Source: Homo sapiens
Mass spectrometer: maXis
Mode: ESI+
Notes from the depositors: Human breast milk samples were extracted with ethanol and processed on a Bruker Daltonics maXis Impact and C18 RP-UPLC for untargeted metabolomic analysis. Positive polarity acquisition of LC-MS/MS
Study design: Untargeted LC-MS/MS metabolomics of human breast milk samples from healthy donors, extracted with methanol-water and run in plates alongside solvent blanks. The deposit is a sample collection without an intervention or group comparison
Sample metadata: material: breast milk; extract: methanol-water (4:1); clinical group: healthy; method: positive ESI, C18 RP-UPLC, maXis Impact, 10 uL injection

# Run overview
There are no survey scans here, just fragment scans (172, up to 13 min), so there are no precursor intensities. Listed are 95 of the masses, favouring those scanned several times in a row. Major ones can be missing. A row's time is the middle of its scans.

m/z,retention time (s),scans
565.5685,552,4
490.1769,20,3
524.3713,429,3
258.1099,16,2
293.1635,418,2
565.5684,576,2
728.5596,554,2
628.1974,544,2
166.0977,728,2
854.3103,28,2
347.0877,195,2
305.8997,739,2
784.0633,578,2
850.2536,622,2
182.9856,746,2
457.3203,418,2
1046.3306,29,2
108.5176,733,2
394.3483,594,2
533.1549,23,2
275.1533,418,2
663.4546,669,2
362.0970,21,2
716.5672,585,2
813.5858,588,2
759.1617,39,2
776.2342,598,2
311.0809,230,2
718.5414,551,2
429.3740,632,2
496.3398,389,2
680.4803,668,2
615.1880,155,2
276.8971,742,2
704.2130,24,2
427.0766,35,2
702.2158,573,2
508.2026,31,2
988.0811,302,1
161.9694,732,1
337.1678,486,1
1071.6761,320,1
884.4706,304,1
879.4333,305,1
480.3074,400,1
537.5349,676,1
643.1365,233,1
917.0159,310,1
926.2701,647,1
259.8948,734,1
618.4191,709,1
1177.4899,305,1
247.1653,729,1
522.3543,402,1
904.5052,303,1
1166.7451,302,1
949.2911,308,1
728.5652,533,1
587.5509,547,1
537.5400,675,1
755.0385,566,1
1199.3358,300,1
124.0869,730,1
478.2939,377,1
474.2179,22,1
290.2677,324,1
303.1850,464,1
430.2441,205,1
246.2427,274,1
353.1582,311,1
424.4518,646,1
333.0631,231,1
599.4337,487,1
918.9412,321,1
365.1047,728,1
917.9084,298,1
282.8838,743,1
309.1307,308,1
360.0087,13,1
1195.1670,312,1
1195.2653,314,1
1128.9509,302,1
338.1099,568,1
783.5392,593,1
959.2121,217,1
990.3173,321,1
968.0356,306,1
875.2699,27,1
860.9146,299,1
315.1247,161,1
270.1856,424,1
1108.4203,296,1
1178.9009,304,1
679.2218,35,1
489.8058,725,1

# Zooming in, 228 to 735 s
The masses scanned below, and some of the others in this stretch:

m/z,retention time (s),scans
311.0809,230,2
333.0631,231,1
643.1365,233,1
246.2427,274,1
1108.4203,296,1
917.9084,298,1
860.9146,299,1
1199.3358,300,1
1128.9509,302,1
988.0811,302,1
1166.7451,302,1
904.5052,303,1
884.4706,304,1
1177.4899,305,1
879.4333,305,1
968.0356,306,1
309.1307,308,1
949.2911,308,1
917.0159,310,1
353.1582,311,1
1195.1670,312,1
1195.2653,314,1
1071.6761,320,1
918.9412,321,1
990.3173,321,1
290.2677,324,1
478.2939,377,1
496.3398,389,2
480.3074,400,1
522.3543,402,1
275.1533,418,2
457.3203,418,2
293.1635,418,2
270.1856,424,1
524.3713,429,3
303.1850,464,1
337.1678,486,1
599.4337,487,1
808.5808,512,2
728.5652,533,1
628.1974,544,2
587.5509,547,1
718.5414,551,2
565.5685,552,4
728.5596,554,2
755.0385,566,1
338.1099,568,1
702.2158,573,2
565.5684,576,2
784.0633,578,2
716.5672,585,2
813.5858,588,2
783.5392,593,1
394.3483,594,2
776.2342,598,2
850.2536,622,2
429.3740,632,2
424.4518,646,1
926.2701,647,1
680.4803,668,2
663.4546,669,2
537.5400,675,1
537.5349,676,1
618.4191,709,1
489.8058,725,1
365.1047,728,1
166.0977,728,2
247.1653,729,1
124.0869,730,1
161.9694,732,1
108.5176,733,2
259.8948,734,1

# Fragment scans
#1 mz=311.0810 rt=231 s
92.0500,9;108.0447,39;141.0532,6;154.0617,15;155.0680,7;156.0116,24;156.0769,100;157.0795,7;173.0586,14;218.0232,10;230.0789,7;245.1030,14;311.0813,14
[M+H]+ of C12H14N4O4S, probably Sulfadimethoxine, COc1cc(NS(=O)(=O)c2ccc(N)cc2)nc(OC)n1. Confidence 0.79. Class: Benzene and substituted derivatives.
Fragment ions:
92.0500 C6H6N+
108.0447 C6H6NO+
154.0617 C6H8N3O2+ loss of C6H7NO2S
156.0116 C6H6NO2S+ loss of C6H9N3O2
156.0769 C6H10N3O2+ loss of C6H5NO2S
173.0586 C9H7N3O+•
218.0232 C6H8N3O4S+ loss of C6H7N
245.1030 C12H13N4O2+ loss of H2O2S
311.0813 precursor
Possible structures for C12H14N4O4S [M+H]+ (probability):
79% Sulfadimethoxine, COc1cc(NS(=O)(=O)c2ccc(N)cc2)nc(OC)n1
9% sulphamoprine, COc1cc(OC)nc(NS(=O)(=O)c2ccc(N)cc2)n1
5% Sulfadoxine, COc1ncnc(NS(=O)(=O)c2ccc(N)cc2)c1OC
7% none of these

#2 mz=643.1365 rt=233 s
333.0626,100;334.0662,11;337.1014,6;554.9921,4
Elutes with scan 1, and together they fit one molecule, C12H14N4O4S, as [M+H]+ there and [2M+Na]+ here. So this ion is probably C24H28N8NaO8S2+.

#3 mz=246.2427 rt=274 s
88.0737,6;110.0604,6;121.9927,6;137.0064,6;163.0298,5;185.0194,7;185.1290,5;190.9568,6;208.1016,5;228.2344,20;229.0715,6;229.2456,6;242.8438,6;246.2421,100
Tentative composition C14H32NO2+.

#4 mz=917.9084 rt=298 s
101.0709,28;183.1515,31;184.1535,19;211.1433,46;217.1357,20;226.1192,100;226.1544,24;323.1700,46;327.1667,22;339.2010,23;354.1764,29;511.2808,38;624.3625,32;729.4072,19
Low-mass fragments fit 101.0709 C4H9N2O+.

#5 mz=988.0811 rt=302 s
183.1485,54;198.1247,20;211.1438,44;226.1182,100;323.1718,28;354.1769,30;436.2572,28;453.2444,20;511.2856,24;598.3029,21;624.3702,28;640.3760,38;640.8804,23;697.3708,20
No annotation.

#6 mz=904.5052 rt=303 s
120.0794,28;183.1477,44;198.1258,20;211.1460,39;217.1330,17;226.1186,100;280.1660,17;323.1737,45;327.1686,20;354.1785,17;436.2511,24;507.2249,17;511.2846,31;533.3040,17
Not annotated.

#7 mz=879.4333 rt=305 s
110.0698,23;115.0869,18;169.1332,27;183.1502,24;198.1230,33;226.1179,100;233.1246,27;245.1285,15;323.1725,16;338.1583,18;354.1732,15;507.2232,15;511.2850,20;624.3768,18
Low-mass fragments fit 115.0869 C5H11N2O+.

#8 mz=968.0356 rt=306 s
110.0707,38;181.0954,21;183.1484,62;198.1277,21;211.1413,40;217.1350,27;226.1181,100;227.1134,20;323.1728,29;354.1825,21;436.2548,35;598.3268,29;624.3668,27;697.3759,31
Low-mass fragments fit 110.0707 C5H8N3+. Commonly read as 110.0707 (histidine immonium), though other structures fit.

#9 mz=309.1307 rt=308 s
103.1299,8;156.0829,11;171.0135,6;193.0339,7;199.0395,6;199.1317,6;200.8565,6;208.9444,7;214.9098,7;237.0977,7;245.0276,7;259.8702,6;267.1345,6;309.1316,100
Tentative composition C14H22NaO6+. This ion alone may not settle the call.

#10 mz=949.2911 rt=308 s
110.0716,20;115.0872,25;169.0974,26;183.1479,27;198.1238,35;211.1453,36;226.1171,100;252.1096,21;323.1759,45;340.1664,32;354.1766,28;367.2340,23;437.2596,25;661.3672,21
Low-mass fragments fit 115.0872 C5H11N2O+.

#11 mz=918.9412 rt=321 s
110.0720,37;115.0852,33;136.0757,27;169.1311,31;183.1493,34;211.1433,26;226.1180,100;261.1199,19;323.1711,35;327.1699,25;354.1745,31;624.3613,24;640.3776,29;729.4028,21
Low-mass fragments fit 136.0757 C8H10NO+. Commonly read as 136.0757 (tyrosine immonium), though other structures fit.

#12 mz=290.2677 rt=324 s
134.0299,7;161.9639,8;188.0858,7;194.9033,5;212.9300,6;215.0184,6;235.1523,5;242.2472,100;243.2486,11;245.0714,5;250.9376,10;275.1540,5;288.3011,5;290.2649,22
Tentative composition C16H36NO3+. A better scan would help confirm this. Confidence 0.84.
Fragment ions:
242.2472 C15H32NO+ loss of CH4O2

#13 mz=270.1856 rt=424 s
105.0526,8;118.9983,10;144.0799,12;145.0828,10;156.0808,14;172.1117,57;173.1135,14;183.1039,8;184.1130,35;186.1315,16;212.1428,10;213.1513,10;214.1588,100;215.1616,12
Likely formula C18H23NO ([M+H]+, ion C18H24NO+). Confidence 0.85.
Fragment ions:
144.0799 C10H10N+ loss of C8H14O
156.0808 C11H10N+ loss of C7H14O
172.1117 C12H14N+ loss of C6H10O
184.1130 C13H14N+ loss of C5H10O
212.1428 C15H18N+ loss of C3H6O
214.1588 C15H20N+ loss of C3H4O

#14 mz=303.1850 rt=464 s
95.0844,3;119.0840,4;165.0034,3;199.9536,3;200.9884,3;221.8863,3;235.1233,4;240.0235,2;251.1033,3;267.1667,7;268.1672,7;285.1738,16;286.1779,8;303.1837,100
Mass differences fit H2O to 285.1738, C5H8 to 235.1233.

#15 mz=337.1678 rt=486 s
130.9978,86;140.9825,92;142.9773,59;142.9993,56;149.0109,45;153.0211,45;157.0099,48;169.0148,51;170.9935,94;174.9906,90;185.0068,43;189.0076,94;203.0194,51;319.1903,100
Reads as metal adduct ion. A better scan would help confirm this. Confidence 0.68.

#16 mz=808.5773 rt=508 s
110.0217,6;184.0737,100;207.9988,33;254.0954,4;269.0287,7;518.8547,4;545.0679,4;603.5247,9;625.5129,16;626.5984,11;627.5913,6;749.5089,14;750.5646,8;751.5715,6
Tentative composition C44H84NNaO8P+. A better scan would help confirm this. Confidence 0.71.
Fragment ions:
110.0217 C3H5NNaO2+
207.9988 C3H8NNaO6P+
627.5913 C39H79O5+ loss of C5H5NNaO3P
749.5089 C41H75NaO8P+ loss of C3H9N

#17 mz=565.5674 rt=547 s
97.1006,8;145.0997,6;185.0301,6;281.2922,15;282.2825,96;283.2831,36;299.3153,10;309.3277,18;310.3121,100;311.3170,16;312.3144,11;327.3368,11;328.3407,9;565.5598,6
Likely formula C36H72N2O2 ([M+H]+, ion C36H73N2O2+).

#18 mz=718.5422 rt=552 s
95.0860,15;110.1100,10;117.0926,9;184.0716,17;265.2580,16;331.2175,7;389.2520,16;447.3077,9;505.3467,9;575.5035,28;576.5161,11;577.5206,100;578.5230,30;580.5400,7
Composition C39H77NO8P+; not identified further. Confidence 0.95. Class: Glycerophospholipids. A better scan would help confirm this.
Fragment ions:
95.0860 C7H11+
575.5035 C37H67O4+
577.5206 C37H69O4+ loss of C2H8NO4P

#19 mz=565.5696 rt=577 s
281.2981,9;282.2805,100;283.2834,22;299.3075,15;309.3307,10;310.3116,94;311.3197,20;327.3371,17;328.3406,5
Tentative composition C36H73N2O2+. The call may need more than this one scan. Confidence 0.53.
Fragment ions:
282.2805 C18H36NO+
310.3116 C20H40NO+
327.3371 C20H43N2O+
Possible structures for C36H72N2O2 [M+H]+ (probability):
7% N-[2-(hexadecanoylamino)ethyl]octadecanamide, CCCCCCCCCCCCCCCCCC(=O)NCCNC(=O)CCCCCCCCCCCCCCC
3% CCCCCCCCCCCCCCCC(=O)NCCN(CC)C(=O)CCCCCCCCCCCCCCC (in silico)
90% none of these

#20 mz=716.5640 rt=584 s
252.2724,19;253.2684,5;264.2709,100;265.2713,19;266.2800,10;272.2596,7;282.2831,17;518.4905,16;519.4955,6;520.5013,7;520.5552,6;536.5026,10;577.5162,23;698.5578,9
Composition C40H78NO9+; not identified further. A better scan would help confirm this.

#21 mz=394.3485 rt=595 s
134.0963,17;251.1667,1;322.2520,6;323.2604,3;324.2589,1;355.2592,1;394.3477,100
Tentatively DODPA, CC(C)(C)CC(C)(C)c1ccc(Nc2ccc(C(C)(C)CC(C)(C)C)cc2)cc1 (C28H43N, [M+H]+). Confidence 0.70. Class: Benzene and substituted derivatives.
Fragment ions:
134.0963 C9H12N+
322.2520 C23H32N+ loss of C5H12
323.2604 C23H33N+•
394.3477 precursor
Possible structures for C28H43N [M+H]+ (probability):
70% DODPA, CC(C)(C)CC(C)(C)c1ccc(Nc2ccc(C(C)(C)CC(C)(C)C)cc2)cc1
12% CCCCCC(C)(C)c1ccc(Nc2ccc(C(C)(C)CCCCC)cc2)cc1
4% CCC(C)(C)C(C)(C)c1ccc(Nc2ccc(C(C)(C)C(C)(C)CC)cc2)cc1
14% none of these

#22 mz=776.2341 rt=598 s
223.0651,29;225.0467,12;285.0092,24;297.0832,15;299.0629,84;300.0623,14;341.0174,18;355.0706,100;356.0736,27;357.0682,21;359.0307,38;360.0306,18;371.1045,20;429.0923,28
Reads as siloxane background ion. Confidence 0.95.

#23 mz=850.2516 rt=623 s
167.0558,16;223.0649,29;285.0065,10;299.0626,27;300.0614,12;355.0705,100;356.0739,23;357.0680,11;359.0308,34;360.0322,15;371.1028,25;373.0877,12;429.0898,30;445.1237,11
Reads as siloxane background ion. Confidence 0.95.

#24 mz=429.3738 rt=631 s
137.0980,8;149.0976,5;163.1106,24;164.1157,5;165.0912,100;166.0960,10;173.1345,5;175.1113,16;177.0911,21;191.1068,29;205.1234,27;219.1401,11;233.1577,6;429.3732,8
Composition C29H49O2+; not identified further. A better scan would help confirm this. Confidence 0.97.
Fragment ions:
165.0912 C10H13O2+
175.1113 C12H15O+
177.0911 C11H13O2+
191.1068 C12H15O2+
205.1234 C13H17O2+
429.3732 precursor

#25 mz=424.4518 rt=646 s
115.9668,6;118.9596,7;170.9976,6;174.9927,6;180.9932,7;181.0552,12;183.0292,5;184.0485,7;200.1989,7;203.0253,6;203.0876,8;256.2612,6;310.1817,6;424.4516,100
Composition C28H58NO+; not identified further. A better scan would help confirm this.

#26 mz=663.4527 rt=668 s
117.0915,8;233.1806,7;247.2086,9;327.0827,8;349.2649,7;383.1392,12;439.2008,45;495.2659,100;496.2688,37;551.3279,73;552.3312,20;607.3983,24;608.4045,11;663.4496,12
[M+H]+ of C42H63O4P, probably Tris(2,4-di-tert-butylphenyl)phosphate, CC(C)(C)c1ccc(OP(=O)(Oc2ccc(C(C)(C)C)cc2C(C)(C)C)Oc2ccc(C(C)(C)C)cc2C(C)(C)C)c(C(C)(C)C)c1. Confidence 0.81. Class: Organic phosphoric acids and derivatives.
Fragment ions:
383.1392 C22H24O4P+
495.2659 C30H40O4P+ loss of C12H24
551.3279 C34H48O4P+ loss of C8H16
663.4496 precursor
Possible structures for C42H63O4P [M+H]+ (probability):
81% Tris(2,4-di-tert-butylphenyl)phosphate, CC(C)(C)c1ccc(OP(=O)(Oc2ccc(C(C)(C)C)cc2C(C)(C)C)Oc2ccc(C(C)(C)C)cc2C(C)(C)C)c(C(C)(C)C)c1
19% none of these

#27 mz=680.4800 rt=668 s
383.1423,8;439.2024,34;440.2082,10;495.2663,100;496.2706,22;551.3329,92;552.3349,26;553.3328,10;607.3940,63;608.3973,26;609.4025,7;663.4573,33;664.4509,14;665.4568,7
Appears at about the same time as scan 26, and together they fit one molecule, C42H63O4P, as [M+H]+ there and [M+NH4]+ here. [M+NH4]+ of C42H63O4P, probably Tris(2,4-di-tert-butylphenyl)phosphate, CC(C)(C)c1ccc(OP(=O)(Oc2ccc(C(C)(C)C)cc2C(C)(C)C)Oc2ccc(C(C)(C)C)cc2C(C)(C)C)c(C(C)(C)C)c1. Confidence 0.84. Class: Organic phosphoric acids and derivatives.
Fragment ions:
383.1423 C22H24O4P+
439.2024 C26H32O4P+
495.2663 C30H40O4P+ loss of C12H27N
607.3940 C38H56O4P+ loss of C4H11N
664.4509 C41H63NO4P+ loss of CH4
Possible structures for C42H63O4P [M+NH4]+ (probability):
84% Tris(2,4-di-tert-butylphenyl)phosphate, CC(C)(C)c1ccc(OP(=O)(Oc2ccc(C(C)(C)C)cc2C(C)(C)C)Oc2ccc(C(C)(C)C)cc2C(C)(C)C)c(C(C)(C)C)c1
16% none of these

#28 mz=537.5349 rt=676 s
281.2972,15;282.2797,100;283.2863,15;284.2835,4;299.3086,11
Tentatively N-[2-(hexadecanoylamino)ethyl]hexadecanamide, CCCCCCCCCCCCCCCC(=O)NCCNC(=O)CCCCCCCCCCCCCCC or a related isomer (C34H68N2O2, [M+H]+). Confidence 0.68. Class: Fatty Acyls.
Fragment ions:
282.2797 C18H36NO+

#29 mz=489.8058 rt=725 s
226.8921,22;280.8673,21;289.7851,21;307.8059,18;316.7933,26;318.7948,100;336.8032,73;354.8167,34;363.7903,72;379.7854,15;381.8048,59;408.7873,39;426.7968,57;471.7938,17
Reads as inorganic or metal-containing ion. Confidence 0.80.

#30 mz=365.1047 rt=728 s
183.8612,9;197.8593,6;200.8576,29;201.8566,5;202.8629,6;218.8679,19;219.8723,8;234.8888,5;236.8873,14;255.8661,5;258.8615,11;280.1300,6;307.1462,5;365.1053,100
Tentative composition C12H22NaO11+. A better scan would help confirm this.

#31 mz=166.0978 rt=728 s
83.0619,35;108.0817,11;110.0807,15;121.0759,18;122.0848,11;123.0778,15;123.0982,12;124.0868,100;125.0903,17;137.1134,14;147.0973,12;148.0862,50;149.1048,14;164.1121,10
Tentative composition C8H12N3O+. Confidence 0.59.
Fragment ions:
108.0817 C7H10N+ loss of CH2N2O
121.0759 C7H9N2+ loss of CH3NO
122.0848 C7H10N2+•
124.0868 C6H10N3+ loss of C2H2O
148.0862 C8H10N3+ loss of H2O

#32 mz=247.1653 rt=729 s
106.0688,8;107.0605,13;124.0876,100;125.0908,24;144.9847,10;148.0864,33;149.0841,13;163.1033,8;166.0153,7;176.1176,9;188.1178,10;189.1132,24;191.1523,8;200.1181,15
Composition C12H19N6+; not identified further. A better scan would help confirm this. Confidence 0.95.
Fragment ions:
107.0605 C6H7N2+ loss of C6H12N4
124.0876 C6H10N3+ loss of C6H9N3
148.0864 C8H10N3+ loss of C4H9N3
176.1176 C10H14N3+ loss of C2H5N3
188.1178 C11H14N3+ loss of CH5N3
189.1132 C10H13N4+ loss of C2H6N2

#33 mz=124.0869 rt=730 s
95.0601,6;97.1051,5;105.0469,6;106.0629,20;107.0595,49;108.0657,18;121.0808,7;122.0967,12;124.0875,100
Likely formula C6H9N3 ([M+H]+, ion C6H10N3+).

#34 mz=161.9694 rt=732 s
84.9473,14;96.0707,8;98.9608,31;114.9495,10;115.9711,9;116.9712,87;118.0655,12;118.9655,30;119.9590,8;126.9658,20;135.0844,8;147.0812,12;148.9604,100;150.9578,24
Reads as inorganic or metal-containing ion. Confidence 0.80.

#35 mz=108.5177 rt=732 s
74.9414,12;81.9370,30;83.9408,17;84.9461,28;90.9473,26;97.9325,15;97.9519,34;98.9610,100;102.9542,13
Reads as inorganic or metal-containing ion. Confidence 0.80.

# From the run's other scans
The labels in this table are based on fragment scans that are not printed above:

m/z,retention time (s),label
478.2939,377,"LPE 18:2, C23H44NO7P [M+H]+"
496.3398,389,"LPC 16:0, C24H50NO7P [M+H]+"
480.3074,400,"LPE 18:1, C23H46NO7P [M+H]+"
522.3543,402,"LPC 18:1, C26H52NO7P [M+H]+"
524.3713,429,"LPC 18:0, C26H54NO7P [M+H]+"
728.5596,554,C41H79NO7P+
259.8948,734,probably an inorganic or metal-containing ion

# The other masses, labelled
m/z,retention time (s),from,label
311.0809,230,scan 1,"likely Sulfadimethoxine, C12H14N4O4S [M+H]+, often an added standard"
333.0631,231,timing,"probably [M+Na]+ of the molecule that gives 311.0809 (likely Sulfadimethoxine), often an added standard"
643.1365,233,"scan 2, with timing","probably [2M+Na]+ of the molecule that gives 311.0809 (likely Sulfadimethoxine), often an added standard"
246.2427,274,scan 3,tentatively C14H32NO2+
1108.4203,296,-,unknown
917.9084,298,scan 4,unknown
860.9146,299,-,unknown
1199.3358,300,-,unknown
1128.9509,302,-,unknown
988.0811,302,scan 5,unknown
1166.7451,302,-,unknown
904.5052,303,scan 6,unknown
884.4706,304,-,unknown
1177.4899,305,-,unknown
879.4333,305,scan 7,unknown
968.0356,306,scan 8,unknown
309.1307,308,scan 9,tentatively C14H22NaO6+
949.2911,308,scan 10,unknown
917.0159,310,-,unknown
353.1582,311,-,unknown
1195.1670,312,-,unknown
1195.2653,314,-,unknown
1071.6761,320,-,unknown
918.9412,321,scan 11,unknown
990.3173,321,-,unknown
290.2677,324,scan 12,tentatively C16H36NO3+
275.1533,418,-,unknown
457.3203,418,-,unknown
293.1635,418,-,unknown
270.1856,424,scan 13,probably C18H23NO [M+H]+
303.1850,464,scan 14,unknown
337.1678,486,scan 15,probably a metal adduct ion
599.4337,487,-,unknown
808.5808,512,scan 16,tentatively C44H84NNaO8P+
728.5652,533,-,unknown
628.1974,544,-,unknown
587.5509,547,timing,probably [M+Na]+ of the molecule that gives 565.5685 (C36H72N2O2)
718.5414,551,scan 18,probably C39H77NO8P+
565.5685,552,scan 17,probably C36H72N2O2 [M+H]+
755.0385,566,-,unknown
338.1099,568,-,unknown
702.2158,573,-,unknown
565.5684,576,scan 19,tentatively C36H73N2O2+
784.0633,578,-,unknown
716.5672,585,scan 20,probably C40H78NO9+
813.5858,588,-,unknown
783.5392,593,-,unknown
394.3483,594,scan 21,"tentatively DODPA, C28H43N [M+H]+, usually a lab contaminant"
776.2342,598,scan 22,probably a siloxane background ion
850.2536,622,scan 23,probably a siloxane background ion
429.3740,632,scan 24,probably C29H49O2+
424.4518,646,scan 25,probably C28H58NO+
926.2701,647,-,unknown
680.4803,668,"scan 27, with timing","probably [M+NH4]+ of the molecule that gives 663.4546 (likely Tris(2,4-di-tert-butylphenyl)phosphate), usually a lab contaminant"
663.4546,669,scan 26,"likely Tris(2,4-di-tert-butylphenyl)phosphate, C42H63O4P [M+H]+, usually a lab contaminant"
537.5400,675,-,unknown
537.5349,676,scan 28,"tentatively N-[2-(hexadecanoylamino)ethyl]hexadecanamide or an isomer, C34H68N2O2 [M+H]+, usually a lab contaminant"
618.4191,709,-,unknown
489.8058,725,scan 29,probably an inorganic or metal-containing ion
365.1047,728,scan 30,tentatively C12H22NaO11+
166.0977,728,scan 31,tentatively C8H12N3O+
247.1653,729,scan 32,probably C12H19N6+
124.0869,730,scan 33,probably C6H9N3 [M+H]+
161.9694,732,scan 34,probably an inorganic or metal-containing ion
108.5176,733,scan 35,probably an inorganic or metal-containing ion

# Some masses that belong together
- At 230 s, 3 masses probably come from one molecule, likely Sulfadimethoxine (C12H14N4O4S), often an added standard: 311.0809 [M+H]+, 333.0631 [M+Na]+ and 643.1365 [2M+Na]+.
- At 552 s, 2 masses probably come from one molecule, C36H72N2O2: 565.5685 [M+H]+ and 587.5509 [M+Na]+.
- At 669 s, 2 masses probably come from one molecule, likely Tris(2,4-di-tert-butylphenyl)phosphate (C42H63O4P), usually a lab contaminant: 663.4546 [M+H]+ and 680.4803 [M+NH4]+.